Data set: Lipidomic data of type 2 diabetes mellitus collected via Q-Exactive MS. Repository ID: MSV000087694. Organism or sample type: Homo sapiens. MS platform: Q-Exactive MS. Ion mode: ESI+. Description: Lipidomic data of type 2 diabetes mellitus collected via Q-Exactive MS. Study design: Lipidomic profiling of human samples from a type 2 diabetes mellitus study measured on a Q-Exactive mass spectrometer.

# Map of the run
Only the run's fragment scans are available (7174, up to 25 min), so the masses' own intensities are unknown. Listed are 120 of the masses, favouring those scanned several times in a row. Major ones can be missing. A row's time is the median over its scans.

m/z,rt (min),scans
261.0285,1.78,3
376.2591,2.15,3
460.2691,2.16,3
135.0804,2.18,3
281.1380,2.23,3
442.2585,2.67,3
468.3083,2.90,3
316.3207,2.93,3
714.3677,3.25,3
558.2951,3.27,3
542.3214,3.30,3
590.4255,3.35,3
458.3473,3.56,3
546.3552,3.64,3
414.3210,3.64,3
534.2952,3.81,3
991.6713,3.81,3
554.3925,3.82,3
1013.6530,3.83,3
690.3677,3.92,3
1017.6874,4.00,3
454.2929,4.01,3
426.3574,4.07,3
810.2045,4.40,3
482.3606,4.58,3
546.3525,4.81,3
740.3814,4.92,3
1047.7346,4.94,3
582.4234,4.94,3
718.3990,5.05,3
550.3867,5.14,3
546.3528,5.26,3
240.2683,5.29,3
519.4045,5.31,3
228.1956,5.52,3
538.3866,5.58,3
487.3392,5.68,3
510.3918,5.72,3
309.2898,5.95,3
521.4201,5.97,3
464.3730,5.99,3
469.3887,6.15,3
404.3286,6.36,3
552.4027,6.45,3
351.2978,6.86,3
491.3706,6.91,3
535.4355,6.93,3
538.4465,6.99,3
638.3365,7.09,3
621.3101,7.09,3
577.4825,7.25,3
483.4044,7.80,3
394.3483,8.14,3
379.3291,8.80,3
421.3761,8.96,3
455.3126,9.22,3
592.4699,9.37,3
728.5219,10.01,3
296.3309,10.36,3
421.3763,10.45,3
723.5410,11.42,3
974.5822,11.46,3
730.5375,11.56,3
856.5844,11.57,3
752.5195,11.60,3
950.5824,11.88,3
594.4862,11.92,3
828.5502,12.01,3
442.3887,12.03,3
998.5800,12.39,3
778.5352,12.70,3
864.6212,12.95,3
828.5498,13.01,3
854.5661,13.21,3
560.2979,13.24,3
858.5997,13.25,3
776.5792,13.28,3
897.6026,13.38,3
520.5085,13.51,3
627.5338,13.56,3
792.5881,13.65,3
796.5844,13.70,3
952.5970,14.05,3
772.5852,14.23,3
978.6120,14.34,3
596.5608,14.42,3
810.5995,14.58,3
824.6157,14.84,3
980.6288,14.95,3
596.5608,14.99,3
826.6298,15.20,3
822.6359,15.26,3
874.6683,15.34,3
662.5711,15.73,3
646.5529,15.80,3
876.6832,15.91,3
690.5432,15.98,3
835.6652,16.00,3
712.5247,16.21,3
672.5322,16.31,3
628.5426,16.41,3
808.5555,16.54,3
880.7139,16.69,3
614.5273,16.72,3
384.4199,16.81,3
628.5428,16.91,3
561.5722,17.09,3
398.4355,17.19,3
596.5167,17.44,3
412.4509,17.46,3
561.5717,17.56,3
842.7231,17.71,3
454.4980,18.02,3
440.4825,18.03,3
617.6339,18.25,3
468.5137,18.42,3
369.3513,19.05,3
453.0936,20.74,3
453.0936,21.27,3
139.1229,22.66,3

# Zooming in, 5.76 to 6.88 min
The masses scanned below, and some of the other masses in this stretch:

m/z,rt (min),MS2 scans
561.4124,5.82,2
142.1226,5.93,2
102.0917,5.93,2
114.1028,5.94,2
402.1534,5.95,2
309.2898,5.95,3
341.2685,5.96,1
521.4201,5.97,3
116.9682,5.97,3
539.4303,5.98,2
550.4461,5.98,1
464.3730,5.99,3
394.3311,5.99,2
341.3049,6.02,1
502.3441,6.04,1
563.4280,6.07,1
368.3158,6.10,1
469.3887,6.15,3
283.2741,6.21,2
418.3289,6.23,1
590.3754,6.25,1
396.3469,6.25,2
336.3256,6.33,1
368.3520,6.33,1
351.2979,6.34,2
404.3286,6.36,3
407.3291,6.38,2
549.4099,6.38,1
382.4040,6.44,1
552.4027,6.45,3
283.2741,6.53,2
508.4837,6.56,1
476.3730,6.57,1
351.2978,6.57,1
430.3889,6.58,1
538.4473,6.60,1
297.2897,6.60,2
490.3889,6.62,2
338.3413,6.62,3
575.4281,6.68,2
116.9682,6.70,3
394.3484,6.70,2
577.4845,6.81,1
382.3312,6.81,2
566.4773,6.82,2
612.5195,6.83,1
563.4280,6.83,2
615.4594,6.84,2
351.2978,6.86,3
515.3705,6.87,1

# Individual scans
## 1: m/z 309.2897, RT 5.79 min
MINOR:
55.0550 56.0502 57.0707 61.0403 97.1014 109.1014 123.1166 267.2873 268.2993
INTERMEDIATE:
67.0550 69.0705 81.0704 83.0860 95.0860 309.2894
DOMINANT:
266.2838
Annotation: The ion is C19H37N2O+. Confidence 0.95.
Annotated peaks: 55.0550 C4H7+; 67.0550 C5H7+; 69.0705 C5H9+; 81.0704 C6H9+; 83.0860 C6H11+; 95.0860 C7H11+; 97.1014 C7H13+; 109.1014 C8H13+; 123.1166 C9H15+; 309.2894 C19H37N2O+ precursor

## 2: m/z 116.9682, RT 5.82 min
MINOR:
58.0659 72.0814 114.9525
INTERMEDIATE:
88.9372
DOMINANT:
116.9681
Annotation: Reads as inorganic or metal-containing ion. Confidence 0.80.

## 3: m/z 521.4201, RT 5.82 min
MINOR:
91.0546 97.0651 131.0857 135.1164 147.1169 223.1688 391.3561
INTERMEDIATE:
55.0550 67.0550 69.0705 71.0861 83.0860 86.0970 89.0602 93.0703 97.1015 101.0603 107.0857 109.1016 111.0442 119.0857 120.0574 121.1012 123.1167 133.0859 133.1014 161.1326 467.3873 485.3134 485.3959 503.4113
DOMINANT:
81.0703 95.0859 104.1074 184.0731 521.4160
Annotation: Mass differences fit H2O to 503.4113. By mass alone: 161.1326 C12H17+, 147.1169 C11H15+, 133.1014 C10H13+, 133.0859 C6H13O3+, 131.0857 C10H11+, 123.1167 C9H15+, 121.1012 C9H13+, 119.0857 C9H11+, 111.0442 C6H7O2+, 109.1016 C8H13+, 107.0857 C8H11+, 104.1074 C5H14NO+, 101.0603 C5H9O2+, 97.1015 C7H13+, 97.0651 C6H9O+, 95.0859 C7H11+, 93.0703 C7H9+, 91.0546 C7H7+, 89.0602 C4H9O2+, 86.0970 C5H12N+, 83.0860 C6H11+, 81.0703 C6H9+, 71.0861 C5H11+, 69.0705 C5H9+. Possible markers: 133.0859 (polyethylene glycol unit), 104.1074 (choline), 89.0602 (polyethylene glycol unit).

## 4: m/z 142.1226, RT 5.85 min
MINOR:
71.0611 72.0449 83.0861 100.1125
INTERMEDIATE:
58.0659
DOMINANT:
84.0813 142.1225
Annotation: Likely formula C8H15NO ([M+H]+, ion C8H16NO+). Confidence 0.72.
Annotated peaks: 58.0659 C3H8N+ (C5H8O lost); 72.0449 C3H6NO+ (C5H10 lost); 83.0861 C6H11+ (C2H5NO lost); 84.0813 C5H10N+ (C3H6O lost); 100.1125 C6H14N+ (C2H2O lost); 142.1225 C8H16NO+ precursor

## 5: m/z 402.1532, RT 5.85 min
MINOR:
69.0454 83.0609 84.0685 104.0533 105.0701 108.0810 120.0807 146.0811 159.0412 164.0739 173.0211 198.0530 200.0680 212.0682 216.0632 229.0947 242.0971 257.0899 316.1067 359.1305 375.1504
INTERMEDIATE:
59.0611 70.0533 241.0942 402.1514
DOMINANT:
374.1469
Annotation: By mass alone: 105.0701 C8H9+, 83.0609 C4H7N2+.

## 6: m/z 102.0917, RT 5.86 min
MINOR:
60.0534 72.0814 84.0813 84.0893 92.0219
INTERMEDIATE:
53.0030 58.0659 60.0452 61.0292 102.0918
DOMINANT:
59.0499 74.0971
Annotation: Ion formula probably C5H12NO+. Confidence 0.90.
Annotated peaks: 58.0659 C3H8N+ (C2H4O lost); 59.0499 C3H7O+ (C2H5N lost); 60.0452 C2H6NO+ (C3H6 lost); 72.0814 C4H10N+ (CH2O lost); 74.0971 C4H12N+ (CO lost); 84.0813 C5H10N+ (H2O lost); 102.0918 C5H12NO+ precursor

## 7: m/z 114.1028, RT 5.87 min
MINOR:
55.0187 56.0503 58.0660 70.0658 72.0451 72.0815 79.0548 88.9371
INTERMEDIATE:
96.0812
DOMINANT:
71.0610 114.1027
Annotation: Likely formula C5H11N3 ([M+H]+, ion C5H12N3+). Confidence 0.73.
Annotated peaks: 58.0660 C3H8N+ (C2H4N2 lost); 70.0658 C4H8N+ (CH4N2 lost); 71.0610 C3H7N2+ (C2H5N lost); 72.0815 C4H10N+ (CH2N2 lost); 114.1027 C5H12N3+ precursor

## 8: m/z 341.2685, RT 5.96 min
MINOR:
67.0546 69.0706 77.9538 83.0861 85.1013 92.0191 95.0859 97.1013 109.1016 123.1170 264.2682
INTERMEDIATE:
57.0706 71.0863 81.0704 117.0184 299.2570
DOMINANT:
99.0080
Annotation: Likely Bis(2-ethylhexyl), CCCCC(CC)COC(=O)C=CC(=O)OCC(CC)CCCC (C20H36O4, [M+H]+). Confidence 0.74.
Annotated peaks: 57.0706 C4H9+ from *CCCC; 69.0706 C5H9+; 71.0863 C5H11+; 81.0704 C6H9+; 83.0861 C6H11+; 85.1013 C6H13+; 95.0859 C7H11+; 97.1013 C7H13+; 99.0080 C4H3O3+; 109.1016 C8H13+; 117.0184 C4H5O4+; 123.1170 C9H15+
Candidates for C20H36O4 [M+H]+, with the chance of each: Bis(2-ethylhexyl), CCCCC(CC)COC(=O)C=CC(=O)OCC(CC)CCCC (74%); none of these (26%)

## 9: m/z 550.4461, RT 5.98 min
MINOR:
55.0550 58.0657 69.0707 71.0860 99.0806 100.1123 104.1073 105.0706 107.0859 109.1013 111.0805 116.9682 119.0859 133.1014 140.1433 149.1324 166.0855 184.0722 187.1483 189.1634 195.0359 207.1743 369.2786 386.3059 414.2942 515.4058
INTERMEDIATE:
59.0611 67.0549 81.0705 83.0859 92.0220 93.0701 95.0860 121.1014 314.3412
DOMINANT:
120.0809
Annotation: By mass alone: 140.1433 C9H18N+, 133.1014 C10H13+, 121.1014 C9H13+, 120.0809 C8H10N+, 119.0859 C9H11+, 111.0805 C7H11O+, 109.1013 C8H13+, 107.0859 C8H11+, 104.1073 C5H14NO+, 100.1123 C6H14N+, 99.0806 C6H11O+, 95.0860 C7H11+, 93.0701 C7H9+, 83.0859 C6H11+, 81.0705 C6H9+, 71.0860 C5H11+, 67.0549 C5H7+, 59.0611 C2H7N2+, 58.0657 C3H8N+. Possible markers: 120.0809 (phenylalanine immonium).

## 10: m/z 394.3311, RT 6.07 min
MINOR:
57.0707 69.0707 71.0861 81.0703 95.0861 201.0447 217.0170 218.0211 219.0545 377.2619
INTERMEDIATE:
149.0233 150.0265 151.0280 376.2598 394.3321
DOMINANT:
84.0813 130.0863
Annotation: The ion is C24H44NO3+. Confidence 0.99. Likely class: Carboxylic acids and derivatives.
Annotated peaks: 57.0707 C4H9+; 71.0861 C5H11+; 81.0703 C6H9+; 84.0813 C5H10N+; 95.0861 C7H11+; 130.0863 C6H12NO2+; 394.3321 C24H44NO3+ precursor

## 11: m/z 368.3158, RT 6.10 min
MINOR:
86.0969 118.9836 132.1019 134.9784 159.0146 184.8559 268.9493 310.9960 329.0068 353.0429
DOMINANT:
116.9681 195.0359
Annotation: Ion formula probably C22H42NO3+. A better scan would help confirm this. Some main peaks are unassigned, so the spectrum may be mixed.

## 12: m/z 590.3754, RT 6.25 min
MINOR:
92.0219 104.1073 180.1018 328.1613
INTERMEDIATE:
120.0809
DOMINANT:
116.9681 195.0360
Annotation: By mass alone: 120.0809 C8H10N+, 104.1073 C5H14NO+. Possible markers: 120.0809 (phenylalanine immonium).

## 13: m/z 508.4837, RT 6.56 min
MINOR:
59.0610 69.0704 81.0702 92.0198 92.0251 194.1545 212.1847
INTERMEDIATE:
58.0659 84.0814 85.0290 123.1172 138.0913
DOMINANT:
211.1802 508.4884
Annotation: By mass alone: 138.0913 C8H12NO+, 123.1172 C9H15+, 85.0290 C4H5O2+, 84.0814 C5H10N+. Possible markers: 84.0814 (lysine or pipecolate immonium).

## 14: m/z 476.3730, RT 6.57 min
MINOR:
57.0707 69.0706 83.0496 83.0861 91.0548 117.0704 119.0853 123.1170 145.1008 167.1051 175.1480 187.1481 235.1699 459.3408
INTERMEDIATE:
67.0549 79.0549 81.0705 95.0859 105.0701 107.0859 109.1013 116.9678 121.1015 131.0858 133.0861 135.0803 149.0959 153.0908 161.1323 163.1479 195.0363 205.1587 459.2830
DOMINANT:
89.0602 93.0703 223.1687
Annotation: Ion formula probably C29H50NO4+. Confidence 0.74.
Annotated peaks: 57.0707 C4H9+; 67.0549 C5H7+; 69.0706 C5H9+; 79.0549 C6H7+; 81.0705 C6H9+; 83.0496 C5H7O+; 83.0861 C6H11+; 91.0548 C7H7+; 93.0703 C7H9+; 95.0859 C7H11+; 105.0701 C8H9+; 107.0859 C8H11+; 109.1013 C8H13+; 117.0704 C9H9+; 119.0853 C9H11+; 121.1015 C9H13+; 123.1170 C9H15+; 131.0858 C10H11+; 135.0803 C9H11O+; 145.1008 C11H13+; 149.0959 C10H13O+; 153.0908 C9H13O2+; 161.1323 C12H17+; 163.1479 C12H19+; 175.1480 C13H19+; 187.1481 C14H19+; 205.1587 C14H21O+; 235.1699 C15H23O2+

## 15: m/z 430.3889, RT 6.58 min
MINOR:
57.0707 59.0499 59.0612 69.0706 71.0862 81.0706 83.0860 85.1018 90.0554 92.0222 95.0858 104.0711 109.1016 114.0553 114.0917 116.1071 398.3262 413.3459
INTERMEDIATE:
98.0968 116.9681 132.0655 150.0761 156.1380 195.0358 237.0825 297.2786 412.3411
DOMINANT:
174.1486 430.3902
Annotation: Likely formula C25H51NO4 ([M+H]+, ion C25H52NO4+). Confidence 0.78.
Annotated peaks: 57.0707 C4H9+; 59.0499 C3H7O+; 69.0706 C5H9+; 71.0862 C5H11+; 81.0706 C6H9+; 83.0860 C6H11+; 85.1018 C6H13+; 90.0554 C3H8NO2+; 95.0858 C7H11+; 98.0968 C6H12N+; 104.0711 C4H10NO2+; 109.1016 C8H13+; 114.0553 C5H8NO2+; 114.0917 C6H12NO+; 116.1071 C6H14NO+; 132.0655 C5H10NO3+; 150.0761 C5H12NO4+; 156.1380 C9H18NO+; 174.1486 C9H20NO2+; 297.2786 C19H37O2+; 430.3902 C25H52NO4+ precursor
Candidates for C25H51NO4 [M+H]+, with the chance of each: CCCCCCCCCCCCCCCC(=O)OC(C)CN(CC(C)O)CC(C)O (in silico) (12%); none of these (88%)

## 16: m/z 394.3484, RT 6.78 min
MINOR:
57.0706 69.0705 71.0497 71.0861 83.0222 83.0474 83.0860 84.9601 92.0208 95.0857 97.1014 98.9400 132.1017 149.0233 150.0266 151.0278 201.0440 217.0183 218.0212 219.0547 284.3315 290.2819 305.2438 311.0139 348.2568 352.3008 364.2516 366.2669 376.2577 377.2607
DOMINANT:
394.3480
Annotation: By mass alone: 149.0233 C8H5O3+, 97.1014 C7H13+, 95.0857 C7H11+, 83.0860 C6H11+, 71.0861 C5H11+, 71.0497 C4H7O+, 69.0705 C5H9+, 57.0706 C4H9+. Possible markers: 149.0233 (phthalate).

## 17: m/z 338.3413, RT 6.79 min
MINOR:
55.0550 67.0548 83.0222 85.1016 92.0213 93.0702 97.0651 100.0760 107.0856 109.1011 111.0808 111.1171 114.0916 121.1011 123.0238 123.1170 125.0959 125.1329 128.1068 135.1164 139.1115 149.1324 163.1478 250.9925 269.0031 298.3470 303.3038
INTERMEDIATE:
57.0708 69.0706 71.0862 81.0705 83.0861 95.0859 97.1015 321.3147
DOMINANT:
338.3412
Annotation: Tentatively the lipid FA 22:1 amide (C22H43NO, [M+H]+). Confidence 0.57.
Annotated peaks: 55.0550 C4H7+; 57.0708 C4H9+; 67.0548 C5H7+; 69.0706 C5H9+; 71.0862 C5H11+; 81.0705 C6H9+; 83.0861 C6H11+; 85.1016 C6H13+; 93.0702 C7H9+; 95.0859 C7H11+; 97.0651 C6H9O+; 97.1015 C7H13+; 100.0760 C5H10NO+; 107.0856 C8H11+; 109.1011 C8H13+; 111.0808 C7H11O+; 111.1171 C8H15+; 114.0916 C6H12NO+; 121.1011 C9H13+; 123.1170 C9H15+; 125.0959 C8H13O+; 125.1329 C9H17+; 128.1068 C7H14NO+; 135.1164 C10H15+; 139.1115 C9H15O+; 149.1324 C11H17+; 163.1478 C12H19+; 338.3412 C22H44NO+ precursor

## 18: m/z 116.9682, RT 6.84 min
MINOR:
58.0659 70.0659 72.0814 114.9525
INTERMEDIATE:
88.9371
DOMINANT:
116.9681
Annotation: Reads as inorganic or metal-containing ion. Confidence 0.80.

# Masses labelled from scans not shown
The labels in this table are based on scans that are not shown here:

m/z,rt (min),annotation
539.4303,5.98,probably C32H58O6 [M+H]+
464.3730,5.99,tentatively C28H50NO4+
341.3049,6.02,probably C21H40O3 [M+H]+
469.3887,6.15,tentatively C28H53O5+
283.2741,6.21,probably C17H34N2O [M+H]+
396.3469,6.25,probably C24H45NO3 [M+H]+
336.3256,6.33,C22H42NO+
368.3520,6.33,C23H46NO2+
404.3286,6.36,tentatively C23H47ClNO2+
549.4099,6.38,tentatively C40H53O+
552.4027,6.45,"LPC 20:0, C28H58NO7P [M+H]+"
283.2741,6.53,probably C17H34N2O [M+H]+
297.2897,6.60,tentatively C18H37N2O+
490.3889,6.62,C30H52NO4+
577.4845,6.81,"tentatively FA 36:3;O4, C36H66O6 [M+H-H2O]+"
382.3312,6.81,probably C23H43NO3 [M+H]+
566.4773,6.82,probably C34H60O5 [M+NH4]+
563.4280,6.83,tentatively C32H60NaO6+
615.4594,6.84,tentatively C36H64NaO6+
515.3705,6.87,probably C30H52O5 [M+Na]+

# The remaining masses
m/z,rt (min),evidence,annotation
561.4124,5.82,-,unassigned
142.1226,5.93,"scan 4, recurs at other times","probably C8H15NO [M+H]+ (perhaps background, or a peak's tail)"
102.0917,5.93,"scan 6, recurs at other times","tentatively C5H12NO+ (perhaps background, or a peak's tail)"
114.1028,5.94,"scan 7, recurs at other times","probably C5H11N3 [M+H]+ (perhaps background, or a peak's tail)"
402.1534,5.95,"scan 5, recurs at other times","unassigned (perhaps background, or a peak's tail)"
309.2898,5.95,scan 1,C19H37N2O+
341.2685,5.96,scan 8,"likely Bis(2-ethylhexyl), C20H36O4 [M+H]+, usually a lab contaminant"
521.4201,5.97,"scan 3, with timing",probably [M+H-H2O]+ of the molecule that gives 539.4303 (C32H58O6)
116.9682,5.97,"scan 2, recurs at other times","probably an inorganic or metal-containing ion (perhaps background, or a peak's tail)"
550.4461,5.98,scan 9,unassigned
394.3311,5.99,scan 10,C24H44NO3+
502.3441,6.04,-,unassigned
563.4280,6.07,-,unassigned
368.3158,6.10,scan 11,tentatively C22H42NO3+ (the spectrum may be mixed)
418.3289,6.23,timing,probably [M+Na]+ of the molecule that gives 396.3469 (C24H45NO3)
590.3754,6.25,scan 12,unassigned
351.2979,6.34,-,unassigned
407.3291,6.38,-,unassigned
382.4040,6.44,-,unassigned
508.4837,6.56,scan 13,unassigned
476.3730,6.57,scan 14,tentatively C29H50NO4+
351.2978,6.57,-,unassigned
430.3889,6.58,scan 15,probably C25H51NO4 [M+H]+
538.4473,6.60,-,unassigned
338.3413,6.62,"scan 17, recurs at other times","tentatively FA 22:1 amide, C22H43NO [M+H]+, usually a lab contaminant (perhaps background, or a peak's tail)"
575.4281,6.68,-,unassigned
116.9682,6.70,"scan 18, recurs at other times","probably an inorganic or metal-containing ion (perhaps background, or a peak's tail)"
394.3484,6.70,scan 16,unassigned
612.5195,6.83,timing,probably [M+NH4]+ of the molecule that gives 577.4845 (tentatively FA 36:3;O4)
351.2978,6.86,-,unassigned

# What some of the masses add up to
- At 5.98 min, 2 masses probably come from one molecule, C32H58O6: 539.4303 [M+H]+ and 521.4201 [M+H-H2O]+.
- At 6.25 min, 2 masses probably come from one molecule, C24H45NO3: 396.3469 [M+H]+ and 418.3289 [M+Na]+.
- At 6.81 min, 2 masses probably come from one molecule, tentatively FA 36:3;O4 (C36H66O6): 577.4845 [M+H-H2O]+ and 612.5195 [M+NH4]+.